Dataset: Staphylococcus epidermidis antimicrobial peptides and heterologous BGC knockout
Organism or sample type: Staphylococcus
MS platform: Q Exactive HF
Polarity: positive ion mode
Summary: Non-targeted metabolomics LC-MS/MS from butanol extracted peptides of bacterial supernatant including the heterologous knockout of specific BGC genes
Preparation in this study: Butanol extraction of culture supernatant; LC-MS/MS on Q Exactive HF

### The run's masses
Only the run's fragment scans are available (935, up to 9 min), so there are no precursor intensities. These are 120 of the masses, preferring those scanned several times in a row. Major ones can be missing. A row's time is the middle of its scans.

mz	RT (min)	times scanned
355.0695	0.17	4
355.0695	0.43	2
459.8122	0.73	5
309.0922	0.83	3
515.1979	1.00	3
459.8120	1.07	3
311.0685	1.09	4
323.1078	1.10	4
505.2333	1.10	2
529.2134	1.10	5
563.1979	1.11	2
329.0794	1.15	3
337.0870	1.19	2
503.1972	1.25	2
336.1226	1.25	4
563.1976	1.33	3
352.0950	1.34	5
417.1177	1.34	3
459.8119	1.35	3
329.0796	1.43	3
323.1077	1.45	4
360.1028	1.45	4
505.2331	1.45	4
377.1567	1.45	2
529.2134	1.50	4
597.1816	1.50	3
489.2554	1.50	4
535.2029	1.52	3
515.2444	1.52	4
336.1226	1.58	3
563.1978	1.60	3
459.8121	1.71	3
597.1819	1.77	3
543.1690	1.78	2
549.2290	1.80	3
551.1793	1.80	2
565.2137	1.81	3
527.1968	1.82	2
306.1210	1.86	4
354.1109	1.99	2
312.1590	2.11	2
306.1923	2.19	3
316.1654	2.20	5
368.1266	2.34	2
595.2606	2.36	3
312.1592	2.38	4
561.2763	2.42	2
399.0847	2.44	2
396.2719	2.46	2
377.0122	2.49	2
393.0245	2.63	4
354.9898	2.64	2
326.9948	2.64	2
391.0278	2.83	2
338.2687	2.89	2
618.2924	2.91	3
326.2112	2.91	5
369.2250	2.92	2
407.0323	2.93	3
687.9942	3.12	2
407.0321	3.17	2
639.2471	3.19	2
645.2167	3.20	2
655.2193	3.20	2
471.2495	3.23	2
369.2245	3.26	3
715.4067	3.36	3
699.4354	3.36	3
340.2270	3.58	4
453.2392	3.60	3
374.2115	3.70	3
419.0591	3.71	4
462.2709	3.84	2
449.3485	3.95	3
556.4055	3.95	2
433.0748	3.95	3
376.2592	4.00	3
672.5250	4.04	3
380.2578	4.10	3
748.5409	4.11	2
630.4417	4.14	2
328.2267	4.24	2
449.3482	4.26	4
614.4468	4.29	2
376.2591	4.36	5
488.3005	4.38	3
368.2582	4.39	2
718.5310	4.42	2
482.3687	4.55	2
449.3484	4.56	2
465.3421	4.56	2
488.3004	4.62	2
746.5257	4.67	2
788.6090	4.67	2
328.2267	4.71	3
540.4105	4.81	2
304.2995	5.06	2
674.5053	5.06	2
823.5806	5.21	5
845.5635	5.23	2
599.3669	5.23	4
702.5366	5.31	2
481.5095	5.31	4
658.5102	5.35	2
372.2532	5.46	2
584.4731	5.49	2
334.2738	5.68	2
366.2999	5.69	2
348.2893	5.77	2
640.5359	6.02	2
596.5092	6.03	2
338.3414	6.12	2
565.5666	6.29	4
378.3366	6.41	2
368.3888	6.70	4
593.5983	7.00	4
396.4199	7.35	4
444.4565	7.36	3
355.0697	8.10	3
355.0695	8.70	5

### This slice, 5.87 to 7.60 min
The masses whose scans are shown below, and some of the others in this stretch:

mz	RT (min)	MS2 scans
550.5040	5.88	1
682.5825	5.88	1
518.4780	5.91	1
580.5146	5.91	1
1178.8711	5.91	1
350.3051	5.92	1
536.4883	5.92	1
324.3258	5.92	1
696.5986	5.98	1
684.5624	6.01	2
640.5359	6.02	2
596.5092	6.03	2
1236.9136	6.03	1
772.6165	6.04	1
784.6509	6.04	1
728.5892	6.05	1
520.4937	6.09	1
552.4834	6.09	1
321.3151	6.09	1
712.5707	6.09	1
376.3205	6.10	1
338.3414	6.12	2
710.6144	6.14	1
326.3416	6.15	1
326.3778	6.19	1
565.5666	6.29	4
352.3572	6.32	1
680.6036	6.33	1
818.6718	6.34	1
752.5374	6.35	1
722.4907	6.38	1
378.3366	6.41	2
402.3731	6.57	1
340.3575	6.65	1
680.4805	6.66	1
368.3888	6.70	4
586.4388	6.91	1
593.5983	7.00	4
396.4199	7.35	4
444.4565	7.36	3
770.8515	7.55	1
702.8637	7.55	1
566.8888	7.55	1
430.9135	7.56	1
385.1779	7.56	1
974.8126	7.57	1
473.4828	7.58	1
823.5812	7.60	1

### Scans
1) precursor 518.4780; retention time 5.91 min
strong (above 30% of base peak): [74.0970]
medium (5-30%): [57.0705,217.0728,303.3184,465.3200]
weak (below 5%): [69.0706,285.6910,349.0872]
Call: Candidate ion formulas, none certain: C30H64NO5+, score 0.60. Assuming C30H64NO5+: fragment formulas: 69.0706 C5H9+, 57.0705 C4H9+. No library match.

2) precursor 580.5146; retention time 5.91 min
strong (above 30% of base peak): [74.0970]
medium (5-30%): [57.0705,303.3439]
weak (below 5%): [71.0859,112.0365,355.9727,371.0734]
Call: By mass alone: 74.0970 C4H12N+, 57.0705 C4H9+. No formula scored well. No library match.

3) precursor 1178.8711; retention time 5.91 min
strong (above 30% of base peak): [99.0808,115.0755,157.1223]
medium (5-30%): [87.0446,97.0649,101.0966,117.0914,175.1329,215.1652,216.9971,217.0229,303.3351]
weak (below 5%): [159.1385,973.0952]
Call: By mass alone: 157.1223 C9H17O2+, 117.0914 C6H13O2+, 115.0755 C6H11O2+, 101.0966 C6H13O+, 99.0808 C6H11O+, 97.0649 C6H9O+, 87.0446 C4H7O2+. No formula scored well. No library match.

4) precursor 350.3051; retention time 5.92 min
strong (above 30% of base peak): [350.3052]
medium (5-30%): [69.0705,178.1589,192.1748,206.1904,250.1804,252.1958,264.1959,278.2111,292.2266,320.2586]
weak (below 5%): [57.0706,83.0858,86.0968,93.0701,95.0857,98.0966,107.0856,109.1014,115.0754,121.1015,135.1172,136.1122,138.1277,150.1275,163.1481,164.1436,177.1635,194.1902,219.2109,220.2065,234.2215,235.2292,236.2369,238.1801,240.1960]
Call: C22H40NO2+; most likely C22H39NO2 as [M+H]+. No structure assigned. Estimated probability 0.84.
Peaks:
  57.0706 C4H9+
  69.0705 C5H9+
  83.0858 C6H11+
  86.0968 C5H12N+
  93.0701 C7H9+
  95.0857 C7H11+
  98.0966 C6H12N+
  107.0856 C8H11+
  109.1014 C8H13+
  115.0754 C6H11O2+
  121.1015 C9H13+
  135.1172 C10H15+
  136.1122 C9H14N+
  138.1277 C9H16N+
  150.1275 C10H16N+
  163.1481 C12H19+
  164.1436 C11H18N+
  177.1635 C13H21+
  178.1589 C12H20N+
  192.1748 C13H22N+
  194.1902 C13H24N+
  206.1904 C14H24N+
  219.2109 C16H27+
  220.2065 C15H26N+
  234.2215 C16H28N+
  238.1801 C14H24NO2+
  240.1960 C14H26NO2+
  250.1804 C15H24NO2+
  252.1958 C15H26NO2+ loss of C7H14
  264.1959 C16H26NO2+ loss of C6H14
  320.2586 C20H34NO2+ loss of C2H6
  350.3052 C22H40NO2+ precursor

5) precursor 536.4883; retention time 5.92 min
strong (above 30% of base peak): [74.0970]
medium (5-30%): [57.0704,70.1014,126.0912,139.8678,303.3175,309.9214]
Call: By mass alone: 126.0912 C7H12NO+, 74.0970 C4H12N+, 57.0704 C4H9+. No formula scored well. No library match.

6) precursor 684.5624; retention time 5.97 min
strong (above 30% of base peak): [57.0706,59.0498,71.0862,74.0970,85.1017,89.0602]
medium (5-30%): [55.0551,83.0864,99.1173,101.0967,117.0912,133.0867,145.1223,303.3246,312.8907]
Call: The ion is C36H78NO10+. Estimated probability 0.98. Likely class: Organooxygen compounds.
Peaks:
  55.0551 C4H7+
  57.0706 C4H9+
  59.0498 C3H7O+
  71.0862 C5H11+
  83.0864 C6H11+
  85.1017 C6H13+
  99.1173 C7H15+
  101.0967 C6H13O+
  117.0912 C6H13O2+
  145.1223 C8H17O2+

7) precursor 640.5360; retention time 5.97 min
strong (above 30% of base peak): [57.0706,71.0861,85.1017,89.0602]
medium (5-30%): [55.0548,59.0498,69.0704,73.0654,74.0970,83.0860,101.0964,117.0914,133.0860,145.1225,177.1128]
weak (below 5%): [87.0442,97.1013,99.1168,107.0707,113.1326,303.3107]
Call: [M+NH4]+ of C34H70O9; a weak lead is CCCCCCCCCCCCCCCCCCOCCOCCOCCOCCOCCOCCOCCOCCO or something close to it. Estimated probability 0.61. Likely class: Organooxygen compounds.
Peaks:
  55.0548 C4H7+
  57.0706 C4H9+
  59.0498 C3H7O+
  69.0704 C5H9+
  71.0861 C5H11+
  73.0654 C4H9O+
  83.0860 C6H11+
  85.1017 C6H13+
  87.0442 C4H7O2+
  97.1013 C7H13+
  99.1168 C7H15+
  101.0964 C6H13O+
  117.0914 C6H13O2+
  145.1225 C8H17O2+

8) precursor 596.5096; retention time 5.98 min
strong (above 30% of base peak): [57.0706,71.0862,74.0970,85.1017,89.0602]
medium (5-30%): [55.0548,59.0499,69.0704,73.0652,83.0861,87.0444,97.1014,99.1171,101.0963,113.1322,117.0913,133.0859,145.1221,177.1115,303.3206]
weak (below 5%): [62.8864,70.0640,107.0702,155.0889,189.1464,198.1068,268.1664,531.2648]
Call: Tentative composition C32H70NO8+. Estimated probability 0.86. Likely class: Organooxygen compounds.
Peaks:
  55.0548 C4H7+
  57.0706 C4H9+
  59.0499 C3H7O+
  69.0704 C5H9+
  71.0862 C5H11+
  73.0652 C4H9O+
  83.0861 C6H11+
  85.1017 C6H13+
  87.0444 C4H7O2+
  97.1014 C7H13+
  99.1171 C7H15+
  101.0963 C6H13O+
  107.0702 C4H11O3+
  113.1322 C8H17+
  117.0913 C6H13O2+
  145.1221 C8H17O2+

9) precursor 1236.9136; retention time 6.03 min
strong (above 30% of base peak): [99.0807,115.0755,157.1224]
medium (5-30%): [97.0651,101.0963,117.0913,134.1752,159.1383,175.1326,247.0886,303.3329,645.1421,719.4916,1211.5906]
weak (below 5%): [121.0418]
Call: By mass alone: 159.1383 C9H19O2+, 157.1224 C9H17O2+, 117.0913 C6H13O2+, 115.0755 C6H11O2+, 101.0963 C6H13O+, 99.0807 C6H11O+, 97.0651 C6H9O+. No formula scored well. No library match.

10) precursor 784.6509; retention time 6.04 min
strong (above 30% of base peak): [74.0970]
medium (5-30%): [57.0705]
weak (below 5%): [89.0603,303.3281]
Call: By mass alone: 74.0970 C4H12N+, 57.0705 C4H9+. No formula scored well. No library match.

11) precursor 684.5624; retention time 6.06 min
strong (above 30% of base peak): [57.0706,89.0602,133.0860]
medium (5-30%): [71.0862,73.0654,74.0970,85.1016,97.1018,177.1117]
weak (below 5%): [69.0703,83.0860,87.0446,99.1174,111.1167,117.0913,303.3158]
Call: [M+NH4]+ of C36H74O10; a weak lead is CCCCCCCCCCCCCCCCCCOCCOCCOCCOCCOCCOCCOCCOCCOCCO or something close to it. Estimated probability 0.54. Likely class: Organooxygen compounds.
Peaks:
  57.0706 C4H9+
  71.0862 C5H11+
  73.0654 C4H9O+
  83.0860 C6H11+
  85.1016 C6H13+
  87.0446 C4H7O2+
  97.1018 C7H13+
  117.0913 C6H13O2+

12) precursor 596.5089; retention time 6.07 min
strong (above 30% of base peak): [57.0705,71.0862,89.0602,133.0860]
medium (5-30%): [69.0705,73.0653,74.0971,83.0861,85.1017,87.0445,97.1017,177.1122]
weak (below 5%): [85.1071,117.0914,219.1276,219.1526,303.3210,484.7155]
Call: C32H70NO8+; most likely C32H66O8 as [M+NH4]+. No structure assigned. Estimated probability 0.96. Likely class: Organooxygen compounds.
Possible structures for C32H66O8 [M+NH4]+ (probability):
  CCCCCCCCCCCCCCCCCCOCCOCCOCCOCCOCCOCCOCCO, p=51%
  something else, p=49%
Peaks:
  57.0705 C4H9+
  69.0705 C5H9+
  71.0862 C5H11+
  73.0653 C4H9O+
  83.0861 C6H11+
  85.1017 C6H13+
  87.0445 C4H7O2+
  97.1017 C7H13+
  117.0914 C6H13O2+

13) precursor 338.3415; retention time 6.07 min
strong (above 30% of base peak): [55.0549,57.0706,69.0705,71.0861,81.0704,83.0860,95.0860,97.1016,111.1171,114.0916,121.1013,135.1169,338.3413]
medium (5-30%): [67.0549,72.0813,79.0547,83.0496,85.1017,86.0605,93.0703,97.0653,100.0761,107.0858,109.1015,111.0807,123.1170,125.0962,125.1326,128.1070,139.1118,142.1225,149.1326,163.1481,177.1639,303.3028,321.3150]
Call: C22H44NO+; most likely C22H43NO as [M+H]+. No structure assigned. Estimated probability 0.94. Likely class: Fatty Acyls.
Peaks:
  55.0549 C4H7+
  57.0706 C4H9+
  67.0549 C5H7+
  69.0705 C5H9+
  71.0861 C5H11+
  72.0813 C4H10N+
  79.0547 C6H7+
  81.0704 C6H9+
  83.0496 C5H7O+
  83.0860 C6H11+
  85.1017 C6H13+
  86.0605 C4H8NO+
  93.0703 C7H9+
  95.0860 C7H11+
  97.0653 C6H9O+
  97.1016 C7H13+
  100.0761 C5H10NO+
  107.0858 C8H11+
  109.1015 C8H13+
  111.0807 C7H11O+
  111.1171 C8H15+
  114.0916 C6H12NO+
  121.1013 C9H13+
  123.1170 C9H15+
  125.0962 C8H13O+
  125.1326 C9H17+
  128.1070 C7H14NO+
  135.1169 C10H15+
  139.1118 C9H15O+
  142.1225 C8H16NO+
  149.1326 C11H17+
  163.1481 C12H19+
  177.1639 C13H21+
  338.3413 C22H44NO+ precursor

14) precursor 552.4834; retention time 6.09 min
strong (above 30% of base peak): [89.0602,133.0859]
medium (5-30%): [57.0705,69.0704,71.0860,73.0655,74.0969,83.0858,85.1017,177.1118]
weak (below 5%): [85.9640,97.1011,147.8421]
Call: [M+NH4]+ of C30H62O7; a weak lead is CCCCCCCCCCCCCCCCCCOCCOCCOCCOCCOCCOCCO or something close to it. Estimated probability 0.65. Likely class: Organooxygen compounds.
Peaks:
  57.0705 C4H9+
  69.0704 C5H9+
  71.0860 C5H11+
  73.0655 C4H9O+
  83.0858 C6H11+
  85.1017 C6H13+
  97.1011 C7H13+

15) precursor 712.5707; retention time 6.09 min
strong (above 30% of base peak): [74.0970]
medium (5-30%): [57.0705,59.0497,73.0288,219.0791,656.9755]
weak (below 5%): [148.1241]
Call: By mass alone: 74.0970 C4H12N+, 73.0288 C3H5O2+, 59.0497 C3H7O+, 57.0705 C4H9+. No formula scored well. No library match.

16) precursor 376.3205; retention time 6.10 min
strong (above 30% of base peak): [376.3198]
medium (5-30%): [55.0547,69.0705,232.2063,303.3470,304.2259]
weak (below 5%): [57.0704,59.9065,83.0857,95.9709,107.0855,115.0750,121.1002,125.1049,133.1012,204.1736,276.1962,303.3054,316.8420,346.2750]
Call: Tentative composition C24H42NO2+. Estimated probability 0.70.
Peaks:
  55.0547 C4H7+
  57.0704 C4H9+
  69.0705 C5H9+
  83.0857 C6H11+
  107.0855 C8H11+
  115.0750 C6H11O2+
  133.1012 C10H13+
  232.2063 C16H26N+
  276.1962 C17H26NO2+
  303.3054 C22H39+ loss of C2H3NO2
  346.2750 C22H36NO2+ loss of C2H6
  376.3198 C24H42NO2+ precursor

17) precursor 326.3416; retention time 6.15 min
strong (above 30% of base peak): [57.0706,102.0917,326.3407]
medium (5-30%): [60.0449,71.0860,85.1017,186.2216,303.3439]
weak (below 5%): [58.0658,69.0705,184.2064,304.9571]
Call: By mass alone: 102.0917 C5H12NO+, 85.1017 C6H13+, 71.0860 C5H11+, 69.0705 C5H9+, 60.0449 C2H6NO+. No formula scored well. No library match.

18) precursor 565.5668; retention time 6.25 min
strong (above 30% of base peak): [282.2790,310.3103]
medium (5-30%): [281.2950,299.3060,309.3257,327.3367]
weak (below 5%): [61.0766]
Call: Likely N-[2-(hexadecanoylamino)ethyl]octadecanamide, CCCCCCCCCCCCCCCCCC(=O)NCCNC(=O)CCCCCCCCCCCCCCC or a close isomer (C36H72N2O2, [M+H]+). Estimated probability 0.73.
Peaks:
  281.2950 C18H37N2+
  282.2790 C18H36NO+
  299.3060 C18H39N2O+

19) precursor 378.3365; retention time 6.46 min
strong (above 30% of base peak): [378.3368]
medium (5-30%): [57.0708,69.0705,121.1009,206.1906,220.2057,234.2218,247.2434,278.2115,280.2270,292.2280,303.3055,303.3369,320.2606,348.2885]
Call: The ion is C24H44NO2+. Estimated probability 0.98.
Peaks:
  57.0708 C4H9+
  69.0705 C5H9+
  121.1009 C9H13+
  206.1906 C14H24N+
  220.2057 C15H26N+
  234.2218 C16H28N+
  247.2434 C18H31+
  278.2115 C17H28NO2+
  280.2270 C17H30NO2+ loss of C7H14
  292.2280 C18H30NO2+ loss of C6H14
  303.3055 C22H39+ loss of C2H5NO2
  378.3368 C24H44NO2+ precursor

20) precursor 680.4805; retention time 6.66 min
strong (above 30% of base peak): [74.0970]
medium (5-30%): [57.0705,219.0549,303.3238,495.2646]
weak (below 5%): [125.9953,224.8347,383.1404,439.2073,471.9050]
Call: By mass alone: 74.0970 C4H12N+, 57.0705 C4H9+. No formula scored well. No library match.

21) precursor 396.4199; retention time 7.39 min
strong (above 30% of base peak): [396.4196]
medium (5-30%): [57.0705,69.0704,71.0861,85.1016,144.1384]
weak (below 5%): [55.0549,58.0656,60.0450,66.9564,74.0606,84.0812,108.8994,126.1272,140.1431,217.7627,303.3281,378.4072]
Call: The ion is C26H54NO+. Estimated probability 0.99.
Peaks:
  55.0549 C4H7+
  57.0705 C4H9+
  58.0656 C3H8N+
  60.0450 C2H6NO+
  69.0704 C5H9+
  71.0861 C5H11+
  74.0606 C3H8NO+
  84.0812 C5H10N+
  85.1016 C6H13+
  126.1272 C8H16N+
  140.1431 C9H18N+
  144.1384 C8H18NO+
  396.4196 C26H54NO+ precursor

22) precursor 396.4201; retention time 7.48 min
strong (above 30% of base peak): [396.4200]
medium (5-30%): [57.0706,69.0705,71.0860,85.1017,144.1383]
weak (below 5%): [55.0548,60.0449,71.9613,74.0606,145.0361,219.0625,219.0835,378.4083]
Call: The ion is C26H54NO+. Estimated probability 0.99.
Peaks:
  55.0548 C4H7+
  57.0706 C4H9+
  60.0449 C2H6NO+
  69.0705 C5H9+
  71.0860 C5H11+
  74.0606 C3H8NO+
  85.1017 C6H13+
  144.1383 C8H18NO+
  396.4200 C26H54NO+ precursor

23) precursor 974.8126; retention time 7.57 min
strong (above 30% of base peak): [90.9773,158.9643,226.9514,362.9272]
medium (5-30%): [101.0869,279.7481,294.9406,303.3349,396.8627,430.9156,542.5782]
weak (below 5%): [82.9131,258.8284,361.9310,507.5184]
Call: Reads as salt cluster ion. Estimated probability 0.88.

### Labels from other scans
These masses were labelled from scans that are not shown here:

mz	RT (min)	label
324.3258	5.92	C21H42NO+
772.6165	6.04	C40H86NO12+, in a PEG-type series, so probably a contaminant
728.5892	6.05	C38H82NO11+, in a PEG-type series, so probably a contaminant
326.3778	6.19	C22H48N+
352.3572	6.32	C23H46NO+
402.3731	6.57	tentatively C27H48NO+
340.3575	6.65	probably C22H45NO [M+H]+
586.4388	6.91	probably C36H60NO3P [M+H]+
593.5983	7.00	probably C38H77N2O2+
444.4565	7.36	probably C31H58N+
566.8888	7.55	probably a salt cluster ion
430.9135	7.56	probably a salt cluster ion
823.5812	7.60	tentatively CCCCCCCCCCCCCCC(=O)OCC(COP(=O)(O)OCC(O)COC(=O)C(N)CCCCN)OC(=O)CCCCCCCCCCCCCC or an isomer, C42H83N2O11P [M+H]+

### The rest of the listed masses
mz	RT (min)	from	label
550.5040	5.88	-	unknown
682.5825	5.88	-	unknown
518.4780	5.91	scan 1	unknown
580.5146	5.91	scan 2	unknown
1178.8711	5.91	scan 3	unknown
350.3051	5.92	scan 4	probably C22H39NO2 [M+H]+
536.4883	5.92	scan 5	unknown
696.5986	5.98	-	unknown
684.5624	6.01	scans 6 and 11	tentatively CCCCCCCCCCCCCCCCCCOCCOCCOCCOCCOCCOCCOCCOCCOCCO or an isomer, C36H74O10 [M+NH4]+, usually a lab contaminant
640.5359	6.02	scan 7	tentatively CCCCCCCCCCCCCCCCCCOCCOCCOCCOCCOCCOCCOCCOCCO or an isomer, C34H70O9 [M+NH4]+, usually a lab contaminant
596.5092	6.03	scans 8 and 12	probably C32H66O8 [M+NH4]+, in a PEG-type series, so probably a contaminant
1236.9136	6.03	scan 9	unknown
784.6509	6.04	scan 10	unknown
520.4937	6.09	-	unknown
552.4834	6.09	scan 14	tentatively CCCCCCCCCCCCCCCCCCOCCOCCOCCOCCOCCOCCO or an isomer, C30H62O7 [M+NH4]+, usually a lab contaminant
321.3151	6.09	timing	probably [M+H-NH3]+ of the molecule that gives 338.3414 (C22H43NO)
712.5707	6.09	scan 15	unknown
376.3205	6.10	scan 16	tentatively C24H42NO2+
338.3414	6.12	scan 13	probably C22H43NO [M+H]+
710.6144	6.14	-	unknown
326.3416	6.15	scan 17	unknown
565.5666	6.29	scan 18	likely N-[2-(hexadecanoylamino)ethyl]octadecanamide or an isomer, C36H72N2O2 [M+H]+, usually a lab contaminant
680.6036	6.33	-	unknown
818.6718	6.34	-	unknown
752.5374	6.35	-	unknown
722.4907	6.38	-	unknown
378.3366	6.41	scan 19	C24H44NO2+
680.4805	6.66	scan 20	unknown
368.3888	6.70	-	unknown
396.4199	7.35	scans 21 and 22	C26H54NO+
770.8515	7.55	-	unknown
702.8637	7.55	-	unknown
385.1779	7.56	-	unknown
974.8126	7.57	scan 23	probably a salt cluster ion
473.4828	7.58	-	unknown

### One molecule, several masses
- At 6.12 min, 2 masses probably come from one molecule, C22H43NO: 338.3414 [M+H]+ and 321.3151 [M+H-NH3]+.